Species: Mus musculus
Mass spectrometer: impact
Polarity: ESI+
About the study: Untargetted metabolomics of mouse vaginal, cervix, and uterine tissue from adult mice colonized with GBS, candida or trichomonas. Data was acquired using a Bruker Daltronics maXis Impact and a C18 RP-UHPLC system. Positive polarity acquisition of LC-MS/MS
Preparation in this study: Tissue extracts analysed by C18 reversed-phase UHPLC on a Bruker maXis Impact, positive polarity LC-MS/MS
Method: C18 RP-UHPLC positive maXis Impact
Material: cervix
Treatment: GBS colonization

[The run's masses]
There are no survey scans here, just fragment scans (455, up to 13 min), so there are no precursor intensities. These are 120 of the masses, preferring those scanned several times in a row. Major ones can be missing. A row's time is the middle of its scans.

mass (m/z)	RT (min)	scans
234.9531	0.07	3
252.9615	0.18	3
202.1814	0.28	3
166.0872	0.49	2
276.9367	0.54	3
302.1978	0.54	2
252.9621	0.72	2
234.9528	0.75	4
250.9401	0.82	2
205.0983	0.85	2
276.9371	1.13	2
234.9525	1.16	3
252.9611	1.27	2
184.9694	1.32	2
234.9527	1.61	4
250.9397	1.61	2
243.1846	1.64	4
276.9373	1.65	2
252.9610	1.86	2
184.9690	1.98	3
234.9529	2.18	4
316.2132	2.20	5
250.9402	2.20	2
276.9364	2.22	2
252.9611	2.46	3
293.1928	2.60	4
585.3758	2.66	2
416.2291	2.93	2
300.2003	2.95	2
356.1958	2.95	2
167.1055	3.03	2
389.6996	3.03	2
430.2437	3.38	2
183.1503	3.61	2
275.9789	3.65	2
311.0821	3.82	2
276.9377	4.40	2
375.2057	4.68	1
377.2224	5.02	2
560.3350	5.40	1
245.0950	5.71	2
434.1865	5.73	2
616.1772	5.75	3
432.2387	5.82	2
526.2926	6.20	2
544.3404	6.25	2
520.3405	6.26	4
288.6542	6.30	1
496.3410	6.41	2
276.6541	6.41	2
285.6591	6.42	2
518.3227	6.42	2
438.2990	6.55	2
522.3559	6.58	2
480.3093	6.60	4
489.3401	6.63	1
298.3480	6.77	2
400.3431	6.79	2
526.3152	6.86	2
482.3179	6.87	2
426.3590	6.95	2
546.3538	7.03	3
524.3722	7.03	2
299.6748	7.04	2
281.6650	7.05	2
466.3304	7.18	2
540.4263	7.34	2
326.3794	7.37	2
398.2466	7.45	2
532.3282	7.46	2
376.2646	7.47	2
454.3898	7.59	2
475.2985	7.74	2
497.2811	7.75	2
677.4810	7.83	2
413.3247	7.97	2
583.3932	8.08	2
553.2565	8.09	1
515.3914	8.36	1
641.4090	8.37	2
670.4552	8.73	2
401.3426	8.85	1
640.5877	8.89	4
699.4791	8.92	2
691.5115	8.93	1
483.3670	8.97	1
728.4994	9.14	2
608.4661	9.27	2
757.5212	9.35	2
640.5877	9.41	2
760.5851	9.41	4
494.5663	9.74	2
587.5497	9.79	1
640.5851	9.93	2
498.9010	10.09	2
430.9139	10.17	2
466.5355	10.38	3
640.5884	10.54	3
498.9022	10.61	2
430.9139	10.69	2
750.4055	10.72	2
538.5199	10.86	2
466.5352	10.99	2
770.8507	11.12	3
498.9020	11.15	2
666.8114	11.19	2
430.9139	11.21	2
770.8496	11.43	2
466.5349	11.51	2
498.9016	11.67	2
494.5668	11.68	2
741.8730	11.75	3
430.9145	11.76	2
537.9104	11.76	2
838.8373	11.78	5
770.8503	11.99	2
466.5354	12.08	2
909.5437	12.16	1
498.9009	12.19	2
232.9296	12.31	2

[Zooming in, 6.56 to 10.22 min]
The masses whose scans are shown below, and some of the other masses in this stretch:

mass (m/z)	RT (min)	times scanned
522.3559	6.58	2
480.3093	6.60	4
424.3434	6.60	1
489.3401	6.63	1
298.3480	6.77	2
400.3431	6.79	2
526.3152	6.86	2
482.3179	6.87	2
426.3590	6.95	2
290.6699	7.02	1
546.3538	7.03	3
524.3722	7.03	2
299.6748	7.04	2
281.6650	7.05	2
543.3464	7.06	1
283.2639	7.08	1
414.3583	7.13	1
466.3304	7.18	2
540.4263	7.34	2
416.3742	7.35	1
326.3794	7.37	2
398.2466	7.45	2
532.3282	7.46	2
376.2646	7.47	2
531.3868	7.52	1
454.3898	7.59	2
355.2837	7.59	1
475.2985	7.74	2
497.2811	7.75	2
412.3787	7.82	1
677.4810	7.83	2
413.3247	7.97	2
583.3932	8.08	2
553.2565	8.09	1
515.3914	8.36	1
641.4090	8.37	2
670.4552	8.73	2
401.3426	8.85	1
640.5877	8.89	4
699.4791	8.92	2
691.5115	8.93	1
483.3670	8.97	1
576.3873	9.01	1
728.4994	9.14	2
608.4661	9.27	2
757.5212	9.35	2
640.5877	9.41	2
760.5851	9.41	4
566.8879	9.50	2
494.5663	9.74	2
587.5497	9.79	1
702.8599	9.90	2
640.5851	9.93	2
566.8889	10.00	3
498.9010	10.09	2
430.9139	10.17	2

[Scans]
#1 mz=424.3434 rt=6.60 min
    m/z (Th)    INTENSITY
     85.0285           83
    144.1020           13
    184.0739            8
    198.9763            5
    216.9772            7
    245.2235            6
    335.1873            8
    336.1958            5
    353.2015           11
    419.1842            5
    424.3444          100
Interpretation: Ion formula C25H46NO4+; adduct and structure open. A better scan would help confirm this.
Fragment ions: 85.0285 C4H5O2+; 144.1020 C7H14NO2+; 424.3444 C25H46NO4+ precursor

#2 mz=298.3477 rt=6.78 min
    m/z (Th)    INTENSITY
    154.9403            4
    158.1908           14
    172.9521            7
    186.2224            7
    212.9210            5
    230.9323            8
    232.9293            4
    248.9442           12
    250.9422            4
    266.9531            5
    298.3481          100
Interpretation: Tentative composition C20H44N+.

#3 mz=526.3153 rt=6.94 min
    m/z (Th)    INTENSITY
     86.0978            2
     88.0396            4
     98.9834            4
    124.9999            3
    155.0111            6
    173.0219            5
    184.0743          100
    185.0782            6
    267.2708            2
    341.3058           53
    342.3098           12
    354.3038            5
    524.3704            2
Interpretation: Tentatively the lipid LPS 18:0 (C24H48NO9P, [M+H]+).
Fragment ions: 155.0111 C3H8O5P+; 173.0219 C3H10O6P+; 184.0743 C5H15NO4P+; 341.3058 C21H41O3+ loss of C3H8NO6P; 354.3038 C21H40NO3+ loss of C3H9O6P

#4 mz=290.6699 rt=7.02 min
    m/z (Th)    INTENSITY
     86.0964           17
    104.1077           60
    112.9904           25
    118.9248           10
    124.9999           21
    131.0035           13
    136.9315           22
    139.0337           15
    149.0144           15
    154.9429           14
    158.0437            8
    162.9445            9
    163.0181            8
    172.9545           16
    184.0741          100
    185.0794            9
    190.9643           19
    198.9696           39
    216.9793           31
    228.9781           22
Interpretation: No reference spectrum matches. No confident formula. Small ions: 86.0964 C5H12N+.

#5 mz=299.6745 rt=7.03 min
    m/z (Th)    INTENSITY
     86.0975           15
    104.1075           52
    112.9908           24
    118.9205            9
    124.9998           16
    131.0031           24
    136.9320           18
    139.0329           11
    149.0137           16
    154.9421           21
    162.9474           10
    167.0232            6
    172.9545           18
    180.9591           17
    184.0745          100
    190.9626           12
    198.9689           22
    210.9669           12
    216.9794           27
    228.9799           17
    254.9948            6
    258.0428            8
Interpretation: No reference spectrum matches. No confident formula. Small ions: 86.0975 C5H12N+.

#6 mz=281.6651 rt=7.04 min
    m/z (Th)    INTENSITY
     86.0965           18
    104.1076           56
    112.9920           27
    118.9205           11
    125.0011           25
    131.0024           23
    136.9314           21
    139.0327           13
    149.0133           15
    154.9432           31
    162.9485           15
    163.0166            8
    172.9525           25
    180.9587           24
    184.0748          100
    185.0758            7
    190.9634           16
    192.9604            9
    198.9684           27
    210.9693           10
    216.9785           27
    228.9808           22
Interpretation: Likely inorganic or metal-containing ion. A better scan would help confirm this.

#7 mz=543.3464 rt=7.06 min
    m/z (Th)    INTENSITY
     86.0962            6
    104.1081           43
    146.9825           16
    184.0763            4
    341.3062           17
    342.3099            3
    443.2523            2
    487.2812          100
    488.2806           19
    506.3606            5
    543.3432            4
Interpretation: Tentatively the lipid LPS 18:0 (C24H48NO9P, [M+NH4]+). Another ion of the same compound would help confirm this.
Fragment ions: 86.0962 C5H12N+; 104.1081 C5H14NO+; 184.0763 C12H10NO+; 341.3062 C21H41O3+; 487.2812 C20H44N2O9P+ loss of C4H8; 543.3432 C24H52N2O9P+ precursor

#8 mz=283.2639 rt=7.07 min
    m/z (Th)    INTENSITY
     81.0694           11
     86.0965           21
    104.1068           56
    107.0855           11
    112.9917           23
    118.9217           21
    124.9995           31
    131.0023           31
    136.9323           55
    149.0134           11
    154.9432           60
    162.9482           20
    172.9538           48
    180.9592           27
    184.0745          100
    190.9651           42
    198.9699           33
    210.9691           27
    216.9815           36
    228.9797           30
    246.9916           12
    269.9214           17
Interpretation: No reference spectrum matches. No confident formula.

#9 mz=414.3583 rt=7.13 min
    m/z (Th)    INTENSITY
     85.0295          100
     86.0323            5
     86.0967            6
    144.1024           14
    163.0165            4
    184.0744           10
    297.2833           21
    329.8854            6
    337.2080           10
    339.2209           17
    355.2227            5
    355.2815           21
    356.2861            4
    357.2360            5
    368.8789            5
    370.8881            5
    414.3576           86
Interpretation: Ion formula C24H48NO4+; adduct and structure open. Class: Fatty Acyls. A better scan would help confirm this.
Fragment ions: 85.0295 C4H5O2+; 86.0967 C5H12N+; 144.1024 C7H14NO2+; 414.3576 C24H48NO4+ precursor

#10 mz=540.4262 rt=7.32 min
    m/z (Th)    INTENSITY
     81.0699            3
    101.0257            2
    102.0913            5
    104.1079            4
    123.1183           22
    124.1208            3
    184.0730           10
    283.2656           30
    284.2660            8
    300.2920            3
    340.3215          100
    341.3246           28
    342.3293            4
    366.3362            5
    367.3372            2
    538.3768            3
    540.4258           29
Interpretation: Ion C31H58NO6+, likely [M+H]+ of C31H57NO6; structure open. Class: Fatty Acyls.
Fragment ions: 102.0913 C5H12NO+; 104.1079 C5H14NO+; 123.1183 C9H15+; 283.2656 C18H35O2+; 340.3215 C21H42NO2+; 366.3362 C23H44NO2+ loss of C8H14O4; 540.4258 C31H58NO6+ precursor
Ranked candidates for C31H57NO6 [M+H]+: CCCCCCCCCCCCCCCC(=O)OCCN1C(C)(C)CC(OC(=O)CCC(=O)O)CC1(C)C (in silico) (0.23); not listed (0.77)

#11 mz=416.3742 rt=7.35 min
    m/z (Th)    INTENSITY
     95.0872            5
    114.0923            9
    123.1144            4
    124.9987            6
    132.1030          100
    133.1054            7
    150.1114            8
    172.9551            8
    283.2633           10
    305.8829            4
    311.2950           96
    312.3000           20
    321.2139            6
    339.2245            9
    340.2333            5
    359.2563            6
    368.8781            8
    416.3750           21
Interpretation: Tentative composition C24H50NO4+. Another ion of the same compound would help confirm this.
Fragment ions: 114.0923 C6H12NO+; 132.1030 C6H14NO2+; 283.2633 C18H35O2+ loss of C6H15NO2; 311.2950 C20H39O2+ loss of C4H11NO2; 416.3750 C24H50NO4+ precursor

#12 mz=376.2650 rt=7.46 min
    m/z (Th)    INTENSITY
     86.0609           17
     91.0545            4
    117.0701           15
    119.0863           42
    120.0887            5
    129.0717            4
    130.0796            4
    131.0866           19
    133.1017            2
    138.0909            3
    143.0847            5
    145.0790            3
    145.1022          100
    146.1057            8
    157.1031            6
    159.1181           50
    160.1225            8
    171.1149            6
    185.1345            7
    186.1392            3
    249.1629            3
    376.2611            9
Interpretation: Ion C26H34NO+, likely [M+H]+ of C26H33NO; structure open.
Fragment ions: 86.0609 C4H8NO+; 91.0545 C7H7+; 117.0701 C9H9+; 119.0863 C9H11+; 131.0866 C10H11+; 145.1022 C11H13+; 157.1031 C12H13+; 159.1181 C12H15+; 185.1345 C14H17+ loss of C12H17NO; 376.2611 C26H34NO+ precursor

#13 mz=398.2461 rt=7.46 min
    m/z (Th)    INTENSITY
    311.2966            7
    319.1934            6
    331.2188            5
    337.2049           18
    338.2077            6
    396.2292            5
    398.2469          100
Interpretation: Appears at about the same time as scan 12, and the two masses fit one molecule, C26H33NO, as [M+H]+ there and [M+Na]+ here. That would make the ion C26H33NNaO+.

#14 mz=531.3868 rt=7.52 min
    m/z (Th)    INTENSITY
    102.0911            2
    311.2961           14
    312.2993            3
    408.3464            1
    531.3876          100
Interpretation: Tentative composition C27H56NaO8+. Another ion of the same compound would help confirm this.
Fragment ions: 311.2961 C20H39O2+; 531.3876 C27H56NaO8+ precursor

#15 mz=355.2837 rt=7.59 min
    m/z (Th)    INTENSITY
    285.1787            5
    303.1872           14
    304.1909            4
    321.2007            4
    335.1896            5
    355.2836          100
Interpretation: Tentative composition C21H39O4+. A better scan would help confirm this.

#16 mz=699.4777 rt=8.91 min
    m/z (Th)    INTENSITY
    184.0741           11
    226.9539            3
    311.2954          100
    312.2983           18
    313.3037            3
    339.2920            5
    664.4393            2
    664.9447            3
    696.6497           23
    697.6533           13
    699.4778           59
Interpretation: Tentative composition C37H68N2O8P+.
Fragment ions: 184.0741 C5H15NO4P+; 311.2954 C20H39O2+; 699.4778 C37H68N2O8P+ precursor

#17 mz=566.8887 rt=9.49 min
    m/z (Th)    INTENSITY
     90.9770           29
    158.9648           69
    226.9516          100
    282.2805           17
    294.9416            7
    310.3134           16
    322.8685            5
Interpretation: Likely salt cluster ion.

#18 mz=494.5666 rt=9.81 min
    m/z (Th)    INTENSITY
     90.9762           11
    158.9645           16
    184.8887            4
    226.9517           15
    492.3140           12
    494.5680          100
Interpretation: Likely inorganic or metal-containing ion. A better scan would help confirm this.

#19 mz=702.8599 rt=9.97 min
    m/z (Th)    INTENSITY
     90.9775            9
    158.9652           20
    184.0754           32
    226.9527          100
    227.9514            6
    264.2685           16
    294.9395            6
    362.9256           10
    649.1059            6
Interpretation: Likely salt cluster ion. A better scan would help confirm this.

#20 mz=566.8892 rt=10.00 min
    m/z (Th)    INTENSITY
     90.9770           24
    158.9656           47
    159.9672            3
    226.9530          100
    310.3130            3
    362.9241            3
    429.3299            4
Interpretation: Likely salt cluster ion.

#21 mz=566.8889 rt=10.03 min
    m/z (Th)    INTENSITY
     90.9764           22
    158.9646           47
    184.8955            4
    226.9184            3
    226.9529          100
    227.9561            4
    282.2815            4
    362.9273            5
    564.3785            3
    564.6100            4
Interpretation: Likely salt cluster ion.

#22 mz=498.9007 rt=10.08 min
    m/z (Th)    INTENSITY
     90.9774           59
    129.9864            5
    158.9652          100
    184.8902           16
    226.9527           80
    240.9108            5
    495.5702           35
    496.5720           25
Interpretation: Likely salt cluster ion.

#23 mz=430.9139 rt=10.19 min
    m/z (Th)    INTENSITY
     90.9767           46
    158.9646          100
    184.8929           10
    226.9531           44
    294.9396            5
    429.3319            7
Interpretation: Likely salt cluster ion.

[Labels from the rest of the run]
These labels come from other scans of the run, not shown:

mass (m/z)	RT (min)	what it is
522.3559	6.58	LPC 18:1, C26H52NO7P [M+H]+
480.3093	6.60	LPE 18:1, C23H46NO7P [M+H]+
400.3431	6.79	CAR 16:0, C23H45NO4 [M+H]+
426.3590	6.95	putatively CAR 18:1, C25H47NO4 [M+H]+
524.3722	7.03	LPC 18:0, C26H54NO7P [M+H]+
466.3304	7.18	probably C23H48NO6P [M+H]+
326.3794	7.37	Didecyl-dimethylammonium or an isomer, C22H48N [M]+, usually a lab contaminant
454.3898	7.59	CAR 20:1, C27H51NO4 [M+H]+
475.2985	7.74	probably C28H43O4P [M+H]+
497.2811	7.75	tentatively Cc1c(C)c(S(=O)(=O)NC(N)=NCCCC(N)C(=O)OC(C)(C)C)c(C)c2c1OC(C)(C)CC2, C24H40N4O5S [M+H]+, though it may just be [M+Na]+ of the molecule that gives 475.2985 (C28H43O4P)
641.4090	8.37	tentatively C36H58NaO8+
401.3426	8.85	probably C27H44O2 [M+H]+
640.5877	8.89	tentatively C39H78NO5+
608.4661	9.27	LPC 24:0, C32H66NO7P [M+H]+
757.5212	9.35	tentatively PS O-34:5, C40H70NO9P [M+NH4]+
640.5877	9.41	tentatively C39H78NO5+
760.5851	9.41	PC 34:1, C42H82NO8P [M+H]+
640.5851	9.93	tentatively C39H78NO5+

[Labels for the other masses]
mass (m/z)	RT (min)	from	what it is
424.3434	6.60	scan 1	probably C25H46NO4+
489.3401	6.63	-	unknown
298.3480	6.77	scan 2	tentatively C20H44N+
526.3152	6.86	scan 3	tentatively LPS 18:0, C24H48NO9P [M+H]+
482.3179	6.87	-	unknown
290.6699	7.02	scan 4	unknown
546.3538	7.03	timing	probably [M+Na]+ of the molecule that gives 524.3722 (LPC 18:0)
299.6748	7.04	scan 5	unknown
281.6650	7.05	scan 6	probably an inorganic or metal-containing ion
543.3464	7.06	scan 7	tentatively LPS 18:0, C24H48NO9P [M+NH4]+
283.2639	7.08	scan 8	unknown
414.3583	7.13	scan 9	probably C24H48NO4+
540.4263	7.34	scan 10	probably C31H57NO6 [M+H]+
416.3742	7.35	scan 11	tentatively C24H50NO4+
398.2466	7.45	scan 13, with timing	probably [M+Na]+ of the molecule that gives 376.2646 (C26H33NO)
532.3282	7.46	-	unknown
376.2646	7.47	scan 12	probably C26H33NO [M+H]+
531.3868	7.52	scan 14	tentatively C27H56NaO8+
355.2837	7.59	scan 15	tentatively C21H39O4+
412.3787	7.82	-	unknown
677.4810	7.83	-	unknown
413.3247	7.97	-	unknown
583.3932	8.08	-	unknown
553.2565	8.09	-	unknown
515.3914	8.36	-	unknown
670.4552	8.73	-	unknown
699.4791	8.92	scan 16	tentatively C37H68N2O8P+
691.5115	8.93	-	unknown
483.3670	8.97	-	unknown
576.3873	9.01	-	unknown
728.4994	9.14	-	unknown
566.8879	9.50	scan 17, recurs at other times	probably a salt cluster ion (perhaps background, or a peak's tail)
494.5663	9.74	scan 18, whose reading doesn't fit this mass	unknown
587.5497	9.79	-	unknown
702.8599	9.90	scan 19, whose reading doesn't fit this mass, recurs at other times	unknown (perhaps background, or a peak's tail)
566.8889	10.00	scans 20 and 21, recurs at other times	probably a salt cluster ion (perhaps background, or a peak's tail)
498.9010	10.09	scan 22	probably a salt cluster ion
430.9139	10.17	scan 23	probably a salt cluster ion

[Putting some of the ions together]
- At 7.03 min, 2 masses probably come from one molecule, LPC 18:0 (C26H54NO7P): 524.3722 [M+H]+ and 546.3538 [M+Na]+.
- At 7.47 min, 2 masses probably come from one molecule, C26H33NO: 376.2646 [M+H]+ and 398.2466 [M+Na]+.